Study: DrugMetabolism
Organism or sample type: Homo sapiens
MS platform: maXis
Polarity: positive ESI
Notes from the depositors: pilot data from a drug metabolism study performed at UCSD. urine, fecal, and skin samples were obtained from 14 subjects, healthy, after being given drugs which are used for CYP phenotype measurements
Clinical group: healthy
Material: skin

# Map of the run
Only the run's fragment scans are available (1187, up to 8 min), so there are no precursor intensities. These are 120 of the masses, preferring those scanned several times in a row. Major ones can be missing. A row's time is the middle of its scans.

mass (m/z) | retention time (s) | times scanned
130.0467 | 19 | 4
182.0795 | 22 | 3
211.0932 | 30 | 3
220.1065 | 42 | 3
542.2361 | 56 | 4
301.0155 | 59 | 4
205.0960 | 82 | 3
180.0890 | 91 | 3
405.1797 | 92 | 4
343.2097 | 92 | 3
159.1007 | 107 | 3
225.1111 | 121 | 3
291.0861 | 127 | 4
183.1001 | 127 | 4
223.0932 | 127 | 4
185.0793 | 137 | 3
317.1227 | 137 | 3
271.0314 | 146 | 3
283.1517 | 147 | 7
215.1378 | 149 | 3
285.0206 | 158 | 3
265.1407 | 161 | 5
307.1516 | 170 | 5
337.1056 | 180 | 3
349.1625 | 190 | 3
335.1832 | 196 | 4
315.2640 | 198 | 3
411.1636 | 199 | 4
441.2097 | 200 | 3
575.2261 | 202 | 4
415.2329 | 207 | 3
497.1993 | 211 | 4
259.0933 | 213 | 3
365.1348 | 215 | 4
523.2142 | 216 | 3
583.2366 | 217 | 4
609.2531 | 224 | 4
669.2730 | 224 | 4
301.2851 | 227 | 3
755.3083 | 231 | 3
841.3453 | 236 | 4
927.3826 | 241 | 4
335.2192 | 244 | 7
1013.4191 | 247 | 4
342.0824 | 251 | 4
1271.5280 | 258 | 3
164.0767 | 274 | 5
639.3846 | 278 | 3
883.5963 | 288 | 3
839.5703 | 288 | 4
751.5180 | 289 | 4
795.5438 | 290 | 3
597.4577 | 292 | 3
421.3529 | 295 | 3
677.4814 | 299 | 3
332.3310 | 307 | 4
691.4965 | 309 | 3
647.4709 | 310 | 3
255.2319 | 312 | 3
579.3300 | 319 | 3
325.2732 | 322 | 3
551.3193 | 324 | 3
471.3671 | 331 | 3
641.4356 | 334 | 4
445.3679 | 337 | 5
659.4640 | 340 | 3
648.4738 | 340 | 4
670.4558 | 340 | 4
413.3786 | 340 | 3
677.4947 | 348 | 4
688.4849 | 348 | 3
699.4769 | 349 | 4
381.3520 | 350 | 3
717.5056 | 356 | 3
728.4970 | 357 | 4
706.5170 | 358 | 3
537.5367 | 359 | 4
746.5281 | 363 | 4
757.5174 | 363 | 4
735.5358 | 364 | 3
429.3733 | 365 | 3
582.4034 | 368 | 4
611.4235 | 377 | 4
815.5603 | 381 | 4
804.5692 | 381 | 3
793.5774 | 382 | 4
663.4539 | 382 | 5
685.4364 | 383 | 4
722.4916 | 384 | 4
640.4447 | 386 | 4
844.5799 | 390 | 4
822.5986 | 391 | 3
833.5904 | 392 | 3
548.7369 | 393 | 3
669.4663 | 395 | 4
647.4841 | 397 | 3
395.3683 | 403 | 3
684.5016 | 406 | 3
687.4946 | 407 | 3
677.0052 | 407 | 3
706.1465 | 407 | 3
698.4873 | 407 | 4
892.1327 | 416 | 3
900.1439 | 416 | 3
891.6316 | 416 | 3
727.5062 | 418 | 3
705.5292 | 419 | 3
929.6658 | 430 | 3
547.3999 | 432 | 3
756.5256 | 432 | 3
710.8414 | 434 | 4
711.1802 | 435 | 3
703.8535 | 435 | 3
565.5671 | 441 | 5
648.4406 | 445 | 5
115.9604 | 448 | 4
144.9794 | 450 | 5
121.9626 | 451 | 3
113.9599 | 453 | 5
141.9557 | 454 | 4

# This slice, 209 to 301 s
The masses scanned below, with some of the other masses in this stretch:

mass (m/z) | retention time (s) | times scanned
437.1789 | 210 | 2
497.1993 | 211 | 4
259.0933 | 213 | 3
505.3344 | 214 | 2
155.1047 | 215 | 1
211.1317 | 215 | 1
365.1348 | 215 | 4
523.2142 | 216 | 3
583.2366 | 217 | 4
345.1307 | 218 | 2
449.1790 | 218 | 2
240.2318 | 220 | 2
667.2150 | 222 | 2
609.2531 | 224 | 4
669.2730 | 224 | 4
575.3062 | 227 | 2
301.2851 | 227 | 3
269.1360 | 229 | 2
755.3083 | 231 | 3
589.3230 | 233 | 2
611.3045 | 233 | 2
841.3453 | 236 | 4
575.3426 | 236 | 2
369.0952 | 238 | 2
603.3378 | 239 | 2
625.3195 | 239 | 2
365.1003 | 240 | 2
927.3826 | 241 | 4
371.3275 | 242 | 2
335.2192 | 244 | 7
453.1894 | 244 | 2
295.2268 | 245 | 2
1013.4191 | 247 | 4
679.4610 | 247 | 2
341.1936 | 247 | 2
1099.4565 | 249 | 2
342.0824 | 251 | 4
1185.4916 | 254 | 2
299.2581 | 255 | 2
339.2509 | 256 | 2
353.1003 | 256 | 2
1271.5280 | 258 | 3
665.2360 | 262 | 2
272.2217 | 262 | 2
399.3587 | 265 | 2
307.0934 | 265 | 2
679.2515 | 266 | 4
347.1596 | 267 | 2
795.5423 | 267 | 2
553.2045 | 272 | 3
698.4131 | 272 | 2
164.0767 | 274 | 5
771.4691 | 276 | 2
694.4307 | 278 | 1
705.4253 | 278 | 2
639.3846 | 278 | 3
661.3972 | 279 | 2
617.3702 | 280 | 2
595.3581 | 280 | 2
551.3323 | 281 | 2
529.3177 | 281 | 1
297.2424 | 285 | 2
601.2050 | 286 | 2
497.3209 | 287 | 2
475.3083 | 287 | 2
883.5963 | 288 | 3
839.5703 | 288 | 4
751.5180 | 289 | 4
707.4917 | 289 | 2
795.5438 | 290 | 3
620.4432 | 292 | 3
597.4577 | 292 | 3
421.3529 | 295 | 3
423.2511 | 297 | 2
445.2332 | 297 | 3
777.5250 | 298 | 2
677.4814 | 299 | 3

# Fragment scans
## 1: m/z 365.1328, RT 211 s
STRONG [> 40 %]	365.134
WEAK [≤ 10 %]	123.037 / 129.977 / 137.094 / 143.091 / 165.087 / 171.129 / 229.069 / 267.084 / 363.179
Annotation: Ion formula C20H22NaO5+; adduct and structure open. Another ion of the same compound would help confirm this.

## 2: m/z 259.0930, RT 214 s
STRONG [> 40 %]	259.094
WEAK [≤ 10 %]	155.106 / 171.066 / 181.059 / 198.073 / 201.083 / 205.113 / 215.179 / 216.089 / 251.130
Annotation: Ion formula probably C13H16NaO4+. A better scan would help confirm this.

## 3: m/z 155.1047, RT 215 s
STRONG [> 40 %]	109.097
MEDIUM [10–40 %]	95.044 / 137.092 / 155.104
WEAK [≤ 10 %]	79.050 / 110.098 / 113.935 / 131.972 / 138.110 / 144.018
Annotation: Ion formula probably C7H16NaO2+.
Peak assignments:
- 137.092 C7H14NaO+ (H2O lost)
- 155.104 precursor

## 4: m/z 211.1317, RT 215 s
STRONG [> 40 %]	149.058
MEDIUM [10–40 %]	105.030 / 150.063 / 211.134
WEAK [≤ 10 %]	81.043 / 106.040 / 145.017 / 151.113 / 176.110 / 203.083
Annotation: Ion C12H19O3+, likely [M+H]+ of C12H18O3; structure open. A better scan would help confirm this.
Peak assignments:
- 149.058 C9H9O2+
- 211.134 precursor

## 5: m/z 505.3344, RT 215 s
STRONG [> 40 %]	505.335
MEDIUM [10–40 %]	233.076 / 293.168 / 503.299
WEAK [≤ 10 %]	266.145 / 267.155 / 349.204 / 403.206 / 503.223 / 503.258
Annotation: Ion formula probably C24H50NaO9+. Another ion of the same compound would help confirm this.

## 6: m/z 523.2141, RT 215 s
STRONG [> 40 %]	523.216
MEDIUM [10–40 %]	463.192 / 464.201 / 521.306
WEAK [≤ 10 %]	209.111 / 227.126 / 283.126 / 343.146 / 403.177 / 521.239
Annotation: Ion formula probably C24H36NaO11+.
Peak assignments:
- 283.126 C16H20NaO3+
- 343.146 C18H24NaO5+
- 403.177 C22H27O7+
- 463.192 C22H32NaO9+ (C2H4O2 lost)
- 523.216 precursor

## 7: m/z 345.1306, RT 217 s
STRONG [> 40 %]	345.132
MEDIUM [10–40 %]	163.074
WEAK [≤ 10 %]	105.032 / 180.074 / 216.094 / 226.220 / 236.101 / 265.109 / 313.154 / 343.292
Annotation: Ion formula probably C19H21O6+. A better scan would help confirm this.
Peak assignments:
- 105.032 C7H5O+
- 163.074 C10H11O2+
- 345.132 precursor

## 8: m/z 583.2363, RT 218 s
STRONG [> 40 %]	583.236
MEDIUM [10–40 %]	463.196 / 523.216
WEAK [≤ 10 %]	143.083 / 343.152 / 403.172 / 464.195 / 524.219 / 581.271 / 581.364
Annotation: Ion formula probably C26H40NaO13+. A better scan would help confirm this.
Peak assignments:
- 343.152 C18H24NaO5+
- 403.172 C20H28NaO7+
- 583.236 precursor

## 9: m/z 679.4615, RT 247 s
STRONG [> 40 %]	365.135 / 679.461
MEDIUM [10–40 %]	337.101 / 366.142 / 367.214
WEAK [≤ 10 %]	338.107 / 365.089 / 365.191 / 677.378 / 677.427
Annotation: Ion formula probably C33H68NaO12+. Another ion of the same compound would help confirm this.

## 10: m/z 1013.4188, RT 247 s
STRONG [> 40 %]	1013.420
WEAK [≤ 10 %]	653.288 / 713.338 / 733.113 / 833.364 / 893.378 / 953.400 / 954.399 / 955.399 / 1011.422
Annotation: Ion formula probably C46H70NaO23+. A better scan would help confirm this.

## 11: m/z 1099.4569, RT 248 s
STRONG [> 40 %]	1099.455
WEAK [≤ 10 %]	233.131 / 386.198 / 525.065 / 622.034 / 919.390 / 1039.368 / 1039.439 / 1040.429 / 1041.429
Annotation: Neutral losses: C2H4O2 to 1039.439, C6H12O6 to 919.390. No confident formula. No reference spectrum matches.

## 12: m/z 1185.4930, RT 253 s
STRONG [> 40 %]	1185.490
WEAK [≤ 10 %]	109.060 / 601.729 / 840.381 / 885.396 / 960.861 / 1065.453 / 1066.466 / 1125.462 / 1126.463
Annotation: Neutral losses: C2H4O2 to 1125.462. No confident formula. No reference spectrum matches.

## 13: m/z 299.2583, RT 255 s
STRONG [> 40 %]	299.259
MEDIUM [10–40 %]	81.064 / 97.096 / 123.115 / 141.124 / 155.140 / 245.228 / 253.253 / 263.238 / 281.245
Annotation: Ion formula C18H35O3+; adduct and structure open.

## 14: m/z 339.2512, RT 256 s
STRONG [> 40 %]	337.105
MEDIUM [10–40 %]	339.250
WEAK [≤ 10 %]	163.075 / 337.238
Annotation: Ion formula probably C18H36NaO4+. Some main peaks are unassigned, so the spectrum may be mixed.

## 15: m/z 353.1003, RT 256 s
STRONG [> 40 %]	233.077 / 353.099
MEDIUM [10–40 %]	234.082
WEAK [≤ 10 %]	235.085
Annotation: Ion formula probably C18H18NaO6+.
Peak assignments:
- 233.077 C11H14NaO4+
- 353.099 precursor
Structure candidates for C18H18O6 [M+Na]+, most likely first:
- O=C(OCCOCCOC(=O)c1ccccc1O)c1ccccc1 (in silico): 0.13
- something else: 0.87

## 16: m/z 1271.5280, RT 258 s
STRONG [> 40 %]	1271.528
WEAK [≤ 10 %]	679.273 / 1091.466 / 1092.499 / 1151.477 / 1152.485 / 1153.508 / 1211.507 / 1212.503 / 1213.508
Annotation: Neutral losses: C2H4O2 to 1211.507, C6H12O6 to 1091.466. No confident formula. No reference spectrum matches.

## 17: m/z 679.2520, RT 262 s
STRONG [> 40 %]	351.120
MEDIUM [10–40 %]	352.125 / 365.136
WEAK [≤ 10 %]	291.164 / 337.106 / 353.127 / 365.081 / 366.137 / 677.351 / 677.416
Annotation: Ion formula probably C38H40NaO10+.

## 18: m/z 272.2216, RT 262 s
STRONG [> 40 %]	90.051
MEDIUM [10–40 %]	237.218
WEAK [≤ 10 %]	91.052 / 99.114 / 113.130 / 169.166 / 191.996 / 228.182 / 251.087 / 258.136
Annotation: Ion formula probably C15H30NO3+. Some main peaks are unassigned, so the spectrum may be mixed.

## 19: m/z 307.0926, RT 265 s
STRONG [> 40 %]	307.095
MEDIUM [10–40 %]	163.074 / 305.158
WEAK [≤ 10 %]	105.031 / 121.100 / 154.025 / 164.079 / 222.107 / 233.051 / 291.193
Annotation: Ion formula probably C17H16NaO4+. A better scan would help confirm this.
Peak assignments:
- 105.031 C5H6NaO+
- 121.100 C9H13+
- 307.095 precursor
Structure candidates for C17H16O4 [M+Na]+, most likely first:
- CC(COC(=O)c1ccccc1)OC(=O)c1ccccc1: 0.18
- 3-benzoyloxypropyl benzoate, O=C(OCCCOC(=O)c1ccccc1)c1ccccc1: 0.10
- something else: 0.72

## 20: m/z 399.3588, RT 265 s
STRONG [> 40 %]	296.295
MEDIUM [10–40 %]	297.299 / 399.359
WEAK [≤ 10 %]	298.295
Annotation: [M+H]+ of C23H46N2O3; probably pendecamaine, CCCCCCCCCCCCCCCC(=O)NCCC[N+](C)(C)CC(=O)[O-] or a near isomer.
Peak assignments:
- 296.295 C19H38NO+
- 399.359 precursor

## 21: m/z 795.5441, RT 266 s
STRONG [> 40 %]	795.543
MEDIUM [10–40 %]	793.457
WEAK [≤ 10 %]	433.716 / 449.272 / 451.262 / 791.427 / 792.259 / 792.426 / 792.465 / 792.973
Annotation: Ion formula C39H80NaO14+; adduct and structure open. Another ion of the same compound would help confirm this.

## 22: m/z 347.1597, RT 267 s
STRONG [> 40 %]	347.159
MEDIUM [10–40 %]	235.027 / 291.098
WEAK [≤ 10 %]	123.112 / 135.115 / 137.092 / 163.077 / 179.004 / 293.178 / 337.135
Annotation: Ion formula probably C14H29NaO6P+. A better scan would help confirm this.

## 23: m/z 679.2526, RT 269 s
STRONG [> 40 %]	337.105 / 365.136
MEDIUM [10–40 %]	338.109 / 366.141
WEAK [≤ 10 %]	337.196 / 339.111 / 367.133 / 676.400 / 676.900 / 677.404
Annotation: Ranked ion formulas (unconfirmed): C40H39O10+ 0.26. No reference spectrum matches.

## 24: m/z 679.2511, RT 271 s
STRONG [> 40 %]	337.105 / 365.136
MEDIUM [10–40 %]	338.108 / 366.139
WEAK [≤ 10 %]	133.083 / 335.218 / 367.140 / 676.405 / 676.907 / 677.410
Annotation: Ion formula probably C38H40NaO10+. Another ion of the same compound would help confirm this.

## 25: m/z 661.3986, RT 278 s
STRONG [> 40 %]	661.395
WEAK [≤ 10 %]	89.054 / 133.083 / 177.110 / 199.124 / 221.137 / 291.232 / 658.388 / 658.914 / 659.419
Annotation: Ion formula probably C30H61O15+.

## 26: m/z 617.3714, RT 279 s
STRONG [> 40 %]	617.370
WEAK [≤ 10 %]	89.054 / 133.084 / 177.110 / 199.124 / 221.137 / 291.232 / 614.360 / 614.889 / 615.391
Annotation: Ion formula probably C28H57O14+. A better scan would help confirm this.

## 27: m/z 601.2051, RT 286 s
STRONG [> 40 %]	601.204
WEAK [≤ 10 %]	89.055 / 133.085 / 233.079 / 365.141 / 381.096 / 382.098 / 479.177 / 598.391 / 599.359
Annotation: Ion formula probably C25H38NaO15+. This spectrum alone may not be enough to confirm it.
Peak assignments:
- 133.085 C6H13O3+
- 381.096 C12H22NaO12+
- 601.204 precursor

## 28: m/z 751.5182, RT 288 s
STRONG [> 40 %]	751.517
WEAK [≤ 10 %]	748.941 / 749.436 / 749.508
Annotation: Ion formula C37H76NaO13+; adduct and structure open. Another ion of the same compound would help confirm this.

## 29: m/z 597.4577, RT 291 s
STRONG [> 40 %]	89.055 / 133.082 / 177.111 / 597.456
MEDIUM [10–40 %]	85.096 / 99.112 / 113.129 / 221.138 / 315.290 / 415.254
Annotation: Ion C31H65O10+, likely [M+H]+ of C31H64O10; structure open.

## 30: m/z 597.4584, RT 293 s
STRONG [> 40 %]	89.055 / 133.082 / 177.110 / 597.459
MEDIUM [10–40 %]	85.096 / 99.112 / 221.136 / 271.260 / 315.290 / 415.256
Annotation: Ion C31H65O10+, likely [M+H]+ of C31H64O10; structure open.

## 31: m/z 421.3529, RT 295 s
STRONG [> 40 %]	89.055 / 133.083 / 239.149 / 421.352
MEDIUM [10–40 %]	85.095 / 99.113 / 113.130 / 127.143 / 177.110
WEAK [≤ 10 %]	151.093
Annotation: Ion formula C23H49O6+; adduct and structure open. A better scan would help confirm this.

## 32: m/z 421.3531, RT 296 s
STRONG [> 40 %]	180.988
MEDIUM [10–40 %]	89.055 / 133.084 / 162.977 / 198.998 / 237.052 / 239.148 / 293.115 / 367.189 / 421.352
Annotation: Ion formula C23H49O6+; adduct and structure open. A better scan would help confirm this. Some main peaks are unassigned, so the spectrum may be mixed.

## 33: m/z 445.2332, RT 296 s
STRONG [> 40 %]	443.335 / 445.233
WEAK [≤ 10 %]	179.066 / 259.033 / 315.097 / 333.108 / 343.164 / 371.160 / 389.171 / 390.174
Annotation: Ion formula probably C20H39NaO7P+.

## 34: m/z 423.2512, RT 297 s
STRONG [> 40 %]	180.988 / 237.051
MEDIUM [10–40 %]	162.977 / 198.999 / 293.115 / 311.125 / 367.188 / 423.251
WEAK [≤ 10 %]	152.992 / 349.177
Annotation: [M+H]+ of C20H39O7P, probably dibutyl 2-dibutoxyphosphorylbutanedioate, CCCCOC(=O)CC(C(=O)OCCCC)P(=O)(OCCCC)OCCCC.
Peak assignments:
- 152.992 C3H6O5P+
- 162.977 C4H4O5P+
- 180.988 C4H6O6P+
- 198.999 C4H8O7P+
- 237.051 C8H14O6P+
- 293.115 C12H22O6P+
- 311.125 C12H24O7P+
- 349.177 C16H30O6P+ (C4H10O lost)
- 367.188 C16H32O7P+ (C4H8 lost)
- 423.251 precursor
Structure candidates for C20H39O7P [M+H]+, most likely first:
- dibutyl 2-dibutoxyphosphorylbutanedioate, CCCCOC(=O)CC(C(=O)OCCCC)P(=O)(OCCCC)OCCCC: 0.76
- something else: 0.24

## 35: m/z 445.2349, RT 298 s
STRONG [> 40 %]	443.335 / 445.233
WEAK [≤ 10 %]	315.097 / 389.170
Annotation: Elutes with scan 34, and the two masses fit one molecule, C20H39O7P, as [M+H]+ there and [M+Na]+ here. The ion is then C20H39NaO7P+.

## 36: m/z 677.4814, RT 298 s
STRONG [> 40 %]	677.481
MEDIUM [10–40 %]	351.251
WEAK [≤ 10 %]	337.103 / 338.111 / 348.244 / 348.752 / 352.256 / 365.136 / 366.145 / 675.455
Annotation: Ion C34H70NaO11+, likely [M+Na]+ of C34H70O11; structure open. Another ion of the same compound would help confirm this.

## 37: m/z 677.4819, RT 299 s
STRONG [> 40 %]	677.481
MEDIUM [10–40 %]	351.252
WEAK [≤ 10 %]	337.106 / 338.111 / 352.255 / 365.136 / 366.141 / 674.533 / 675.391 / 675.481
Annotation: Ion formula probably C34H70NaO11+. Another ion of the same compound would help confirm this.

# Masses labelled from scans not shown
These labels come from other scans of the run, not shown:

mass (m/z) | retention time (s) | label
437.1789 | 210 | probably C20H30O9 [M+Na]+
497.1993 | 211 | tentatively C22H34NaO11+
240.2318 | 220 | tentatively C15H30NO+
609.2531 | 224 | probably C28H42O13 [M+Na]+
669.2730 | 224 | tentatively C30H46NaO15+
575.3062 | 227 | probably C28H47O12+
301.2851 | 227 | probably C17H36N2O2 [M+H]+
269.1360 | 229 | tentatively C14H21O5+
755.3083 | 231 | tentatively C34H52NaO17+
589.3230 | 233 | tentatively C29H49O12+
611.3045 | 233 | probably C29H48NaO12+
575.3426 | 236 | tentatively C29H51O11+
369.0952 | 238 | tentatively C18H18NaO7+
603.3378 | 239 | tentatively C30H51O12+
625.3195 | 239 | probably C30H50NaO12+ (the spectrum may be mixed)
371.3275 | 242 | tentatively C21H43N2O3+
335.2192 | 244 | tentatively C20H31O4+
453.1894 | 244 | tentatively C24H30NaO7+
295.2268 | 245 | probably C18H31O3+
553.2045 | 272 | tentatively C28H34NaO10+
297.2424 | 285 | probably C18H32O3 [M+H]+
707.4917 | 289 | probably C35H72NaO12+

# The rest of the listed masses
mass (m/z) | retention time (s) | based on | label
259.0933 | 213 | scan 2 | tentatively C13H16NaO4+
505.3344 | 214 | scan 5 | tentatively C24H50NaO9+
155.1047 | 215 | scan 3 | tentatively C7H16NaO2+
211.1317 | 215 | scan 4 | probably C12H18O3 [M+H]+
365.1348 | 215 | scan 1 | probably C20H22NaO5+
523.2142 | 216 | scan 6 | tentatively C24H36NaO11+
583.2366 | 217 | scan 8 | tentatively C26H40NaO13+
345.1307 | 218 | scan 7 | tentatively C19H21O6+
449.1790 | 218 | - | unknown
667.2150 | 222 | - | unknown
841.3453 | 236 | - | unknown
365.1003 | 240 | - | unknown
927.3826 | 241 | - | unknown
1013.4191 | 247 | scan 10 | tentatively C46H70NaO23+
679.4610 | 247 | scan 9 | tentatively C33H68NaO12+
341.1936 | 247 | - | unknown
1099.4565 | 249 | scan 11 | unknown
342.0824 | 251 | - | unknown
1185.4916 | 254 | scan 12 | unknown
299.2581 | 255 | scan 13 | probably C18H35O3+
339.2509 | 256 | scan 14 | tentatively C18H36NaO4+ (the spectrum may be mixed)
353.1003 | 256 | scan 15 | tentatively C18H18NaO6+
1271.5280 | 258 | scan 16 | unknown
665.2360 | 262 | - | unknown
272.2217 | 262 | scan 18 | tentatively C15H30NO3+ (the spectrum may be mixed)
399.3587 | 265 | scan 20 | likely pendecamaine or an isomer, C23H46N2O3 [M+H]+, usually a lab contaminant
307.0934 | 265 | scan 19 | tentatively C17H16NaO4+
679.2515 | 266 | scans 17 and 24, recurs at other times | tentatively C38H40NaO10+ (perhaps background, or a peak's tail)
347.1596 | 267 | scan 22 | tentatively C14H29NaO6P+
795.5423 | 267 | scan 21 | probably C39H80NaO14+
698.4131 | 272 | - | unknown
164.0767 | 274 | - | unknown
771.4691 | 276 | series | likely a PEG-type polymer or detergent, in a series with steps of C2H4O
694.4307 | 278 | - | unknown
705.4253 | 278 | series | likely a PEG-type polymer or detergent, in a series with steps of C2H4O
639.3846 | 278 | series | likely a PEG-type polymer or detergent, in a series with steps of C2H4O
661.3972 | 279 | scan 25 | tentatively C30H61O15+, in a PEG-type series, so probably a contaminant
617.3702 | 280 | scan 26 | tentatively C28H57O14+, in a PEG-type series, so probably a contaminant
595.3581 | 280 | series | likely a PEG-type polymer or detergent, in a series with steps of C2H4O
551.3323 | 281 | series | likely a PEG-type polymer or detergent, in a series with steps of C2H4O
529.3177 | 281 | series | likely a PEG-type polymer or detergent, in a series with steps of C2H4O
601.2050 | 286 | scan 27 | tentatively C25H38NaO15+
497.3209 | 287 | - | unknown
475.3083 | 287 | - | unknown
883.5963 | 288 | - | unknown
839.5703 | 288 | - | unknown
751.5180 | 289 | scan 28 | probably C37H76NaO13+
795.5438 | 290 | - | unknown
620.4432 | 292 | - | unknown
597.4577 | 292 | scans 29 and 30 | probably C31H64O10 [M+H]+
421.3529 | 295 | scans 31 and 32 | probably C23H49O6+
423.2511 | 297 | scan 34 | likely dibutyl 2-dibutoxyphosphorylbutanedioate, C20H39O7P [M+H]+, usually a lab contaminant
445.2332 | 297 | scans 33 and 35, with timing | probably [M+Na]+ of the molecule that gives 423.2511 (likely dibutyl 2-dibutoxyphosphorylbutanedioate), usually a lab contaminant
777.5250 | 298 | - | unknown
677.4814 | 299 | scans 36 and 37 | probably C34H70O11 [M+Na]+

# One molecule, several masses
- At 297 s, 2 masses probably come from one molecule, likely dibutyl 2-dibutoxyphosphorylbutanedioate (C20H39O7P), usually a lab contaminant: 423.2511 [M+H]+ and 445.2332 [M+Na]+.